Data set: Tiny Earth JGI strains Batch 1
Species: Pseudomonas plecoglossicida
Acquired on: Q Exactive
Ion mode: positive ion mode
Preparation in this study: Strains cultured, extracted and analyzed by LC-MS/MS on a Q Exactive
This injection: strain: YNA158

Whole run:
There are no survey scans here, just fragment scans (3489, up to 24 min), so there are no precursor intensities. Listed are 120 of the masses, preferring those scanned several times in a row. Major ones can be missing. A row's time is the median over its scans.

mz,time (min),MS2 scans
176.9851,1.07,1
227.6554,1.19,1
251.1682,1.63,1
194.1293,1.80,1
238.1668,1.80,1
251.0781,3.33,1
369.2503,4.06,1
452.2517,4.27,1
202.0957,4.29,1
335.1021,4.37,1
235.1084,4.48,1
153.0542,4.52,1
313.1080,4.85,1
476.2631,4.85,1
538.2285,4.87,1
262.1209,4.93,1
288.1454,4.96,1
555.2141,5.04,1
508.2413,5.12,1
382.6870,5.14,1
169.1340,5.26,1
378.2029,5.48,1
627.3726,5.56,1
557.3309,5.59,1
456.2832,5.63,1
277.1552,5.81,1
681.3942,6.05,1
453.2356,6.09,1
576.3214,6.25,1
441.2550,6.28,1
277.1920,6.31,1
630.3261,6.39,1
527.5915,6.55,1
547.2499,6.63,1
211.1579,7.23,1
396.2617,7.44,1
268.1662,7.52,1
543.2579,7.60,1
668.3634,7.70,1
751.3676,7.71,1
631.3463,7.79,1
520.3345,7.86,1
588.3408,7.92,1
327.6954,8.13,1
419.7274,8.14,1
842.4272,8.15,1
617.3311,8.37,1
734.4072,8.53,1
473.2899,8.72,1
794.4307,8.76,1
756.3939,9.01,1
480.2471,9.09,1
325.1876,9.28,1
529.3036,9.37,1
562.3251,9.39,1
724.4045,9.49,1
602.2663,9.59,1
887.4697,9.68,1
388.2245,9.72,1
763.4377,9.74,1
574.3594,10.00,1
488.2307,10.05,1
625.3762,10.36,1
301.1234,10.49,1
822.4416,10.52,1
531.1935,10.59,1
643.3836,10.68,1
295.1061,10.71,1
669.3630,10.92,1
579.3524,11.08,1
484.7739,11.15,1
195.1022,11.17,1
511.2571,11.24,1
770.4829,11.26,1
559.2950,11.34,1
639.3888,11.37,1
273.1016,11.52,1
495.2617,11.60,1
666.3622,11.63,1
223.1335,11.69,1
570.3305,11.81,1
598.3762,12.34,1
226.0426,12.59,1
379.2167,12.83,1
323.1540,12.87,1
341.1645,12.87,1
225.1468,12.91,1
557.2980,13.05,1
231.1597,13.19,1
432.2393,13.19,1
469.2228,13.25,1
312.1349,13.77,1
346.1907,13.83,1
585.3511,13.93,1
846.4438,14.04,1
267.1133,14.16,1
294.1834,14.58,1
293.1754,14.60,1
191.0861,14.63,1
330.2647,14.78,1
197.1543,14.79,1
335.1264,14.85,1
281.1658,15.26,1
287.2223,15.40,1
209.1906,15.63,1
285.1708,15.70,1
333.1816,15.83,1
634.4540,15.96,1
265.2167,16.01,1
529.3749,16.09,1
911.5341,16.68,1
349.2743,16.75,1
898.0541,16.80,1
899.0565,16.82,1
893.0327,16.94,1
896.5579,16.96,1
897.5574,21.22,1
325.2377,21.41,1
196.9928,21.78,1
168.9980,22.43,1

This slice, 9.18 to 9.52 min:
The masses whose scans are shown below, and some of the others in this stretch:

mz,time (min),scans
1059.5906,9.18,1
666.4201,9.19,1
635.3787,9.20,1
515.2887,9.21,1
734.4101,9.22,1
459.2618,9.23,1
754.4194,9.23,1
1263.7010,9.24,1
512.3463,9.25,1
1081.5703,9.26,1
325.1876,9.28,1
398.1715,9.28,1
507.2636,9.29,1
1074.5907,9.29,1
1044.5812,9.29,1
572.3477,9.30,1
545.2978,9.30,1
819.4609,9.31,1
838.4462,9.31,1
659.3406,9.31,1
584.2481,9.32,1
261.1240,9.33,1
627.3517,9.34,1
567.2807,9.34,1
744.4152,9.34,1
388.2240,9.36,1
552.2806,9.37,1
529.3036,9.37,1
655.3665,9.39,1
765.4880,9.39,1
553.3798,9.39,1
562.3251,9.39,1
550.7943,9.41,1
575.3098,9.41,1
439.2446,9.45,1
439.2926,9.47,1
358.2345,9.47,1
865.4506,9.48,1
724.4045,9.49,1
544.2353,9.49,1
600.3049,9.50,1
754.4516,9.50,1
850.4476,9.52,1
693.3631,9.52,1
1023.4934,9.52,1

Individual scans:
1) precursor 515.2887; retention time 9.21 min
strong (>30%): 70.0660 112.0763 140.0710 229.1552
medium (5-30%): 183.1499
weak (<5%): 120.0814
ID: Composition C27H39N4O6+; not identified further. (p = 0.95).
Assigned peaks: 70.0660: C4H8N+ | 112.0763: C6H10NO+ | 140.0710: C7H10NO2+ | 183.1499: C10H19N2O+ | 229.1552: C11H21N2O3+

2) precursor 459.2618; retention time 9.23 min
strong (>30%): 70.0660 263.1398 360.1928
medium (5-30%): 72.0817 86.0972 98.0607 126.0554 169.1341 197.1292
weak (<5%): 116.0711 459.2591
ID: Ion C24H35N4O5+, likely [M+H]+ of C24H34N4O5; structure open. (p = 0.97).
Structure candidates for C24H34N4O5 [M+H]+, most likely first: CC(C)C(N)C(=O)N1CCCC1C(=O)N1CCCC1C(=O)NC(Cc1ccccc1)C(=O)O (in silico): 0.22 | not listed: 0.78
Assigned peaks: 70.0660: C4H8N+ | 72.0817: C4H10N+ | 86.0972: C5H12N+ | 98.0607: C5H8NO+ | 126.0554: C6H8NO2+ | 169.1341: C9H17N2O+ | 197.1292: C10H17N2O2+ | 263.1398: C14H19N2O3+ (loss of C10H16N2O2) | 360.1928: C19H26N3O4+ (loss of C5H9NO) | 459.2591: precursor

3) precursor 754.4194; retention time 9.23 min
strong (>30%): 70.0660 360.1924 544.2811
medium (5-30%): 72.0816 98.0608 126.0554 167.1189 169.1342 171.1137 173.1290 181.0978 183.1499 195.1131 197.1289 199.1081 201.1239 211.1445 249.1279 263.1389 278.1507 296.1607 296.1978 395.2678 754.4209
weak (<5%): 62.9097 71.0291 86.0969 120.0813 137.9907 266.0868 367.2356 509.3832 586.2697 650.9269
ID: Ion C35H60N7O9S+, likely [M+H]+ of C35H59N7O9S; structure open. (p = 0.84). Class: Polypeptides.
Assigned peaks: 70.0660: C4H8N+ | 72.0816: C4H10N+ | 86.0969: C5H12N+ | 98.0608: C5H8NO+ | 120.0813: C8H10N+ | 126.0554: C6H8NO2+ | 167.1189: C9H15N2O+ | 169.1342: C9H17N2O+ | 171.1137: C8H15N2O2+ | 173.1290: C8H17N2O2+ | 181.0978: C9H13N2O2+ | 183.1499: C10H19N2O+ | 195.1131: C10H15N2O2+ | 197.1289: C10H17N2O2+ | 199.1081: C9H15N2O3+ | 201.1239: C9H17N2O3+ | 211.1445: C11H19N2O2+ | 263.1389: C12H17N5O2+• | 278.1507: C14H20N3O3+ | 296.1607: C14H22N3O4+ | 296.1978: C15H26N3O3+ | 367.2356: C18H31N4O4+ | 754.4209: precursor

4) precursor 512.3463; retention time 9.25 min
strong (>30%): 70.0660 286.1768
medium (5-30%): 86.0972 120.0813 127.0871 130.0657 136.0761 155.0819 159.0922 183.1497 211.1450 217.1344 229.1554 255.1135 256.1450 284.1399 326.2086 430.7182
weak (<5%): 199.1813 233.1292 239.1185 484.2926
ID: Tentative composition C25H46N5O6+. The call may need more than this one scan. (p = 0.64).
Assigned peaks: 70.0660: C4H8N+ | 86.0972: C5H12N+ | 120.0813: C8H10N+ | 127.0871: C6H11N2O+ | 130.0657: C9H8N+ | 136.0761: C8H10NO+ | 155.0819: C7H11N2O2+ | 159.0922: C10H11N2+ | 183.1497: C10H19N2O+ | 211.1450: C11H19N2O2+ | 217.1344: C13H17N2O+ | 229.1554: C11H21N2O3+ | 255.1135: C15H15N2O2+ | 256.1450: C15H18N3O+ | 286.1768: C13H24N3O4+ | 326.2086: C16H28N3O4+ (loss of C9H18N2O2)

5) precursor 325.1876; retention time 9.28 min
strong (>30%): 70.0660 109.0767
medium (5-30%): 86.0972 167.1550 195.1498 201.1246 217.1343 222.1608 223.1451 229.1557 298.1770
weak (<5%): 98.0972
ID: Losses from the precursor: HCN to 298.1770. By mass alone: 167.1550 C10H19N2+, 109.0767 C6H9N2+, 86.0972 C5H12N+.

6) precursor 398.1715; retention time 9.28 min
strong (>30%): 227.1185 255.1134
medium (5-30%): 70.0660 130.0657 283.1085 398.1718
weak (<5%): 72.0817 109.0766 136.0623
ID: Ion C21H24N3O5+, likely [M+H]+ of C21H23N3O5; structure open. (p = 0.94).
Assigned peaks: 70.0660: C4H8N+ | 130.0657: C9H8N+ | 227.1185: C14H15N2O+ (loss of C7H9NO4) | 255.1134: C15H15N2O2+ (loss of C6H9NO3) | 283.1085: C16H15N2O3+ (loss of C5H9NO2) | 398.1718: precursor

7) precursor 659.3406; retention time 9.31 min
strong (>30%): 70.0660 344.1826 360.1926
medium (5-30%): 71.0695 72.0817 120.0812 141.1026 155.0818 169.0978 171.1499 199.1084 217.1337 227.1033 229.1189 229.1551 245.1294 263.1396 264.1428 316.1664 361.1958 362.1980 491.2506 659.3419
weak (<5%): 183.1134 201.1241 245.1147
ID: Ion C32H47N6O9+, likely [M+H]+ of C32H46N6O9; structure open. (p = 0.92).
Assigned peaks: 70.0660: C4H8N+ | 72.0817: C4H10N+ | 120.0812: C8H10N+ | 141.1026: C7H13N2O+ | 155.0818: C7H11N2O2+ | 169.0978: C8H13N2O2+ | 171.1499: C9H19N2O+ | 183.1134: C9H15N2O2+ | 199.1084: C9H15N2O3+ | 217.1337: C13H17N2O+ | 227.1033: C10H15N2O4+ | 229.1189: C10H17N2O4+ | 229.1551: C11H21N2O3+ | 245.1294: C14H17N2O2+ | 263.1396: C14H19N2O3+ | 316.1664: C17H22N3O3+ | 344.1826: C15H26N3O6+ | 360.1926: C19H26N3O4+ | 361.1958: C28H25+ | 491.2506: C24H35N4O7+ (loss of C8H12N2O2) | 659.3419: precursor

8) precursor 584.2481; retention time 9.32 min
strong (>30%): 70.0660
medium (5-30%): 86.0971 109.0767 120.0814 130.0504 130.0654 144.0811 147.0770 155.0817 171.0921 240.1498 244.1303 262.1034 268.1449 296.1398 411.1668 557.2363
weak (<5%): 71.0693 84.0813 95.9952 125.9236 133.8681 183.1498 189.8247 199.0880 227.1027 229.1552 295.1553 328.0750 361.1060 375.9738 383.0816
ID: Tentative composition C30H35N5NaO6+. This ion alone may not settle the call. (p = 0.71).
Assigned peaks: 70.0660: C4H8N+ | 86.0971: C5H12N+ | 109.0767: C6H9N2+ | 120.0814: C8H10N+ | 130.0504: C5H8NO3+ | 130.0654: C9H8N+ | 144.0811: C10H10N+ | 147.0770: C5H11N2O3+ | 155.0817: C7H11N2O2+ | 171.0921: C11H11N2+ | 227.1027: C10H15N2O4+ | 229.1552: C11H21N2O3+ | 240.1498: C15H18N3+ | 244.1303: C10H18N3O4+ | 262.1034: C9H16N3O6+ | 268.1449: C16H18N3O+ | 295.1553: C16H23O5+ | 296.1398: C17H18N3O2+ | 361.1060: C20H18NaO5+

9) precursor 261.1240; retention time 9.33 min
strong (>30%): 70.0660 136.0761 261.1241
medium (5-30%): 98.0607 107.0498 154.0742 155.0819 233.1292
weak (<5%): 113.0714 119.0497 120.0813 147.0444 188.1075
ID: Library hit: cyclo(tyrosyl-prolyl); C14H16N2O3; [M+H]+; O=C1C(Cc2ccc(O)cc2)N=C(O)C2CCCN12.
Assigned peaks: 70.0660: C4H8N+ pyrrolinium (proline/pyrrolidine immonium) | 98.0607: C5H8NO+ (loss of C9H9NO2) | 107.0498: C7H7O+ hydroxybenzyl | 113.0714: C5H9N2O+ (loss of C9H8O2) | 119.0497: C8H7O+ (loss of C6H10N2O2) | 136.0761: C8H10NO+ tyrosine immonium | 147.0444: C9H7O2+ (loss of C5H10N2O) | 155.0819: C7H11N2O2+ (piece *C1N=C(O)C2CCCN2C1=O) | 188.1075: C12H14NO+ (loss of C2H3NO2) | 233.1292: C13H17N2O2+ (loss of CO) | 261.1241: precursor

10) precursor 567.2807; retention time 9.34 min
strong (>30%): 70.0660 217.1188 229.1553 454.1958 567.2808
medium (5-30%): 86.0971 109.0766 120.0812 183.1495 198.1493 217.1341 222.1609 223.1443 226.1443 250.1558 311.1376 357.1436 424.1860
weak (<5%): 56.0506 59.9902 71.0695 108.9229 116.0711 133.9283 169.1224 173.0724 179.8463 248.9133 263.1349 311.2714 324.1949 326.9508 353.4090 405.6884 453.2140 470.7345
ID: Composition C28H40N4NaO7+; not identified further. This ion alone may not settle the call. (p = 0.92).
Assigned peaks: 70.0660: C4H8N+ | 86.0971: C5H12N+ | 109.0766: C6H9N2+ | 116.0711: C5H10NO2+ | 120.0812: C8H10N+ | 169.1224: C10H17O2+ | 173.0724: C10H9N2O+ | 183.1495: C10H19N2O+ | 198.1493: C11H20NO2+ | 217.1188: C9H17N2O4+ | 217.1341: C13H17N2O+ | 222.1609: C12H20N3O+ | 223.1443: C12H19N2O2+ | 226.1443: C12H20NO3+ | 229.1553: C11H21N2O3+ | 250.1558: C13H20N3O2+ | 311.1376: C16H20N2NaO3+ | 324.1949: C19H27NNaO2+ | 357.1436: C17H22N2NaO5+ | 424.1860: C21H27N3NaO5+ (loss of C7H13NO2) | 453.2140: C24H29N4O5+ | 454.1958: C22H29N3NaO6+ (loss of C6H11NO) | 567.2808: precursor

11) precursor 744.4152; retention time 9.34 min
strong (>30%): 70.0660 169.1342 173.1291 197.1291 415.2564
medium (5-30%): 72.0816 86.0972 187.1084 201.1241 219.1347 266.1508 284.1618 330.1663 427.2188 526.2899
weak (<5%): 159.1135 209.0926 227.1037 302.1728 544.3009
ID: By mass alone: 173.1291 C8H17N2O2+, 169.1342 C9H17N2O+, 86.0972 C5H12N+.

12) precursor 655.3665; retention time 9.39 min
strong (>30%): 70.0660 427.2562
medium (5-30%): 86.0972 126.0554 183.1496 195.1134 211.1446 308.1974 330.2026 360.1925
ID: Ion C30H51N6O10+, likely [M+H]+ of C30H50N6O10; structure open. (p = 0.99).
Assigned peaks: 70.0660: C4H8N+ | 86.0972: C5H12N+ | 126.0554: C6H8NO2+ | 183.1496: C10H19N2O+ | 195.1134: C10H15N2O2+ | 211.1446: C11H19N2O2+ | 308.1974: C16H26N3O3+ | 360.1925: C19H26N3O4+

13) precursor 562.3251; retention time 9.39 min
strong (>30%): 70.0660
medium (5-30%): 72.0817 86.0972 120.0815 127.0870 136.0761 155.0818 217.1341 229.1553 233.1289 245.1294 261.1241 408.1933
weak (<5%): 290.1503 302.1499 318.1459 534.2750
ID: Ion C28H44N5O7+, likely [M+H]+ of C28H43N5O7; structure open. (p = 0.91).
Assigned peaks: 70.0660: C4H8N+ | 72.0817: C4H10N+ | 86.0972: C5H12N+ | 120.0815: C8H10N+ | 127.0870: C6H11N2O+ | 136.0761: C8H10NO+ | 155.0818: C7H11N2O2+ | 217.1341: C13H17N2O+ | 229.1553: C11H21N2O3+ | 233.1289: C13H17N2O2+ | 245.1294: C14H17N2O2+ | 261.1241: C14H17N2O3+ | 290.1503: C15H20N3O3+ | 318.1459: C16H20N3O4+

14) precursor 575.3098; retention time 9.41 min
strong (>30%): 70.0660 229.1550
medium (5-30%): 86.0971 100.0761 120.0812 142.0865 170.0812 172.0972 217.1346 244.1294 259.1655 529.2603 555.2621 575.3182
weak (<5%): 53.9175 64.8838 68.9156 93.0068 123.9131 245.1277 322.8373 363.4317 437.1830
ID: By mass alone: 172.0972 C8H14NO3+, 142.0865 C7H12NO2+, 120.0812 C8H10N+, 100.0761 C5H10NO+, 86.0971 C5H12N+. Commonly read as 120.0812 (phenylalanine immonium), though other structures fit.

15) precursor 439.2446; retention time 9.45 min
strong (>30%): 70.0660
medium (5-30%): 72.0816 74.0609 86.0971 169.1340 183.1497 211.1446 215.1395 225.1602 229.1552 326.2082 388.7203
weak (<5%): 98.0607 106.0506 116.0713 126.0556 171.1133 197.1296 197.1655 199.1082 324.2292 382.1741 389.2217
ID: By mass alone: 169.1340 C9H17N2O+, 86.0971 C5H12N+. Commonly read as 86.0971 (leucine or isoleucine immonium), though other structures fit.

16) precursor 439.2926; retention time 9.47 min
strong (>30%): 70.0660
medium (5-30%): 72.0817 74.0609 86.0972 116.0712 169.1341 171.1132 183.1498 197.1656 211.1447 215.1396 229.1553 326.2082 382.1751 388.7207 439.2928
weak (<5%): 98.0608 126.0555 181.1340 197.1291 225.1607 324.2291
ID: Ion C22H39N4O5+, likely [M+H]+ of C22H38N4O5; structure open. (p = 0.98).
Assigned peaks: 70.0660: C4H8N+ | 72.0817: C4H10N+ | 74.0609: C3H8NO+ | 86.0972: C5H12N+ | 98.0608: C5H8NO+ | 116.0712: C5H10NO2+ | 126.0555: C6H8NO2+ | 169.1341: C9H17N2O+ | 171.1132: C8H15N2O2+ | 183.1498: C10H19N2O+ | 197.1656: C11H21N2O+ | 211.1447: C11H19N2O2+ | 215.1396: C10H19N2O3+ | 225.1607: C12H21N2O2+ | 229.1553: C11H21N2O3+ | 326.2082: C16H28N3O4+ (loss of C6H11NO) | 439.2928: precursor

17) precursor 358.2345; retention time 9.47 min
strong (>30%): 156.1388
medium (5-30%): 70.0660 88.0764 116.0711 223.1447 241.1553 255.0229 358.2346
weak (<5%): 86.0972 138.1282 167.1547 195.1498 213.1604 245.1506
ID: Composition C17H32N3O5+; not identified further. (p = 0.94).
Assigned peaks: 70.0660: C4H8N+ | 86.0972: C5H12N+ | 88.0764: C4H10NO+ | 116.0711: C5H10NO2+ | 156.1388: C9H18NO+ | 167.1547: C10H19N2+ (loss of C7H13NO5) | 213.1604: C11H21N2O2+ (loss of C6H11NO3) | 223.1447: C12H19N2O2+ (loss of C5H13NO3) | 241.1553: C12H21N2O3+ (loss of C5H11NO2) | 358.2346: precursor

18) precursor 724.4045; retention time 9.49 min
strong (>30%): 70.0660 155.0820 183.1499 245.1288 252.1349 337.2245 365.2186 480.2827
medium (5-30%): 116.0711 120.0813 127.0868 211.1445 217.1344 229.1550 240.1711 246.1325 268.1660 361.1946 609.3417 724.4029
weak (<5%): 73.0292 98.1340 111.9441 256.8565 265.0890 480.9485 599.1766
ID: Ion C37H54N7O8+, likely [M+H]+ of C37H53N7O8; structure open. (p = 0.98).
Structure candidates for C37H53N7O8 [M+H]+, most likely first: CCC(C)C(NC(=O)C1CCCN1C(=O)CNC(=O)C1CCCN1C(=O)C(Cc1ccccc1)NC(=O)C1CCCN1)C(=O)N1CCCC1C(=O)O (in silico): 0.09 | CC(C)CC(NC(=O)C1CCCN1C(=O)CNC(=O)C1CCCN1C(=O)C(Cc1ccccc1)NC(=O)C1CCCN1)C(=O)N1CCCC1C(=O)O (in silico): 0.03 | not listed: 0.88
Assigned peaks: 70.0660: C4H8N+ | 73.0292: C3H5O2+ | 116.0711: C5H10NO2+ | 120.0813: C8H10N+ | 127.0868: C6H11N2O+ | 155.0820: C7H11N2O2+ | 183.1499: C10H19N2O+ | 211.1445: C11H19N2O2+ | 217.1344: C13H17N2O+ | 229.1550: C11H21N2O3+ | 240.1711: C12H22N3O2+ | 245.1288: C14H17N2O2+ | 252.1349: C12H18N3O3+ | 268.1660: C13H22N3O3+ | 337.2245: C17H29N4O3+ | 480.2827: C23H38N5O6+ | 609.3417: C32H45N6O6+ (loss of C5H9NO2) | 724.4029: precursor

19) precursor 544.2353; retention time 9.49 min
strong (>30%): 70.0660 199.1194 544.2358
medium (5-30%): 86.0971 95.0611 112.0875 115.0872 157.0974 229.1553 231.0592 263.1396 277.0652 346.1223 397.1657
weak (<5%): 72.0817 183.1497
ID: By mass alone: 157.0974 C7H13N2O2+, 115.0872 C5H11N2O+, 112.0875 C5H10N3+, 95.0611 C5H7N2+, 86.0971 C5H12N+.

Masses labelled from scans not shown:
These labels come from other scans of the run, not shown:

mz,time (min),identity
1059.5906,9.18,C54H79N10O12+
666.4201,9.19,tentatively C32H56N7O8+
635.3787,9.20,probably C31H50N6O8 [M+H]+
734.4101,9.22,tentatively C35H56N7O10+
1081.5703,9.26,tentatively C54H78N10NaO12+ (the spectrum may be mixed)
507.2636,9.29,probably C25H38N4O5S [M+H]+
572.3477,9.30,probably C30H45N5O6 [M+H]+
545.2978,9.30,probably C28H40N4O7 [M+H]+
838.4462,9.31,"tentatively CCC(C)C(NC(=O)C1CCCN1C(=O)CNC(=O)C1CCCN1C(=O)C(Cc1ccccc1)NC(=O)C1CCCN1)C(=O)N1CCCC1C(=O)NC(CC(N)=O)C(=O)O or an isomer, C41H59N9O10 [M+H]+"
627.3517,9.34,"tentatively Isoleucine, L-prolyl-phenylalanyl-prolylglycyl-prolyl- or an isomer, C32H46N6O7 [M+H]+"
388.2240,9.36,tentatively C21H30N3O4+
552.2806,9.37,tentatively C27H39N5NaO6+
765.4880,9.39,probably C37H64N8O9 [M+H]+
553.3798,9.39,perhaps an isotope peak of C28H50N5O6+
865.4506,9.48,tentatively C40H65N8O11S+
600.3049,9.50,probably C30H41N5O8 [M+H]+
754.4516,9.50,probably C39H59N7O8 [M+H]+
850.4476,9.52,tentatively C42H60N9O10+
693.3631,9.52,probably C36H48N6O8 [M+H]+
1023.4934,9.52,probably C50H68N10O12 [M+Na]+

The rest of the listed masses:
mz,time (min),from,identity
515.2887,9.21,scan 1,C27H39N4O6+
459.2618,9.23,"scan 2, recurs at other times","probably C24H34N4O5 [M+H]+ (perhaps background, or a peak's tail)"
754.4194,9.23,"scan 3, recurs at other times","probably C35H59N7O9S [M+H]+ (perhaps background, or a peak's tail)"
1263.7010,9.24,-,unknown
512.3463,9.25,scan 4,tentatively C25H46N5O6+
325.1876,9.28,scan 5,unknown
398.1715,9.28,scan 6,probably C21H23N3O5 [M+H]+
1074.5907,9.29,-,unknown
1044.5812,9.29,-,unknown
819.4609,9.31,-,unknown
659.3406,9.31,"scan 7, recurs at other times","probably C32H46N6O9 [M+H]+ (perhaps background, or a peak's tail)"
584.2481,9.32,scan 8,tentatively C30H35N5NaO6+
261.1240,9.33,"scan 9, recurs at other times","putatively cyclo(tyrosyl-prolyl), C14H16N2O3 [M+H]+ (perhaps background, or a peak's tail)"
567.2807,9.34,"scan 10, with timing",probably [M+Na]+ of the molecule that gives 545.2978 (C28H40N4O7)
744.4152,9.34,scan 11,unknown
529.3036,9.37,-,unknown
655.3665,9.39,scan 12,probably C30H50N6O10 [M+H]+
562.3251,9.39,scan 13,probably C28H43N5O7 [M+H]+
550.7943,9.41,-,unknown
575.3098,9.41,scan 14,unknown
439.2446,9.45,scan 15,unknown
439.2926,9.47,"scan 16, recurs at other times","probably C22H38N4O5 [M+H]+ (perhaps background, or a peak's tail)"
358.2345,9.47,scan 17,C17H32N3O5+
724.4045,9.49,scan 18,probably C37H53N7O8 [M+H]+
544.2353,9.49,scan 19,unknown

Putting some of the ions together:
- At 9.30 min, 2 masses probably come from one molecule, C28H40N4O7: 545.2978 [M+H]+ and 567.2807 [M+Na]+.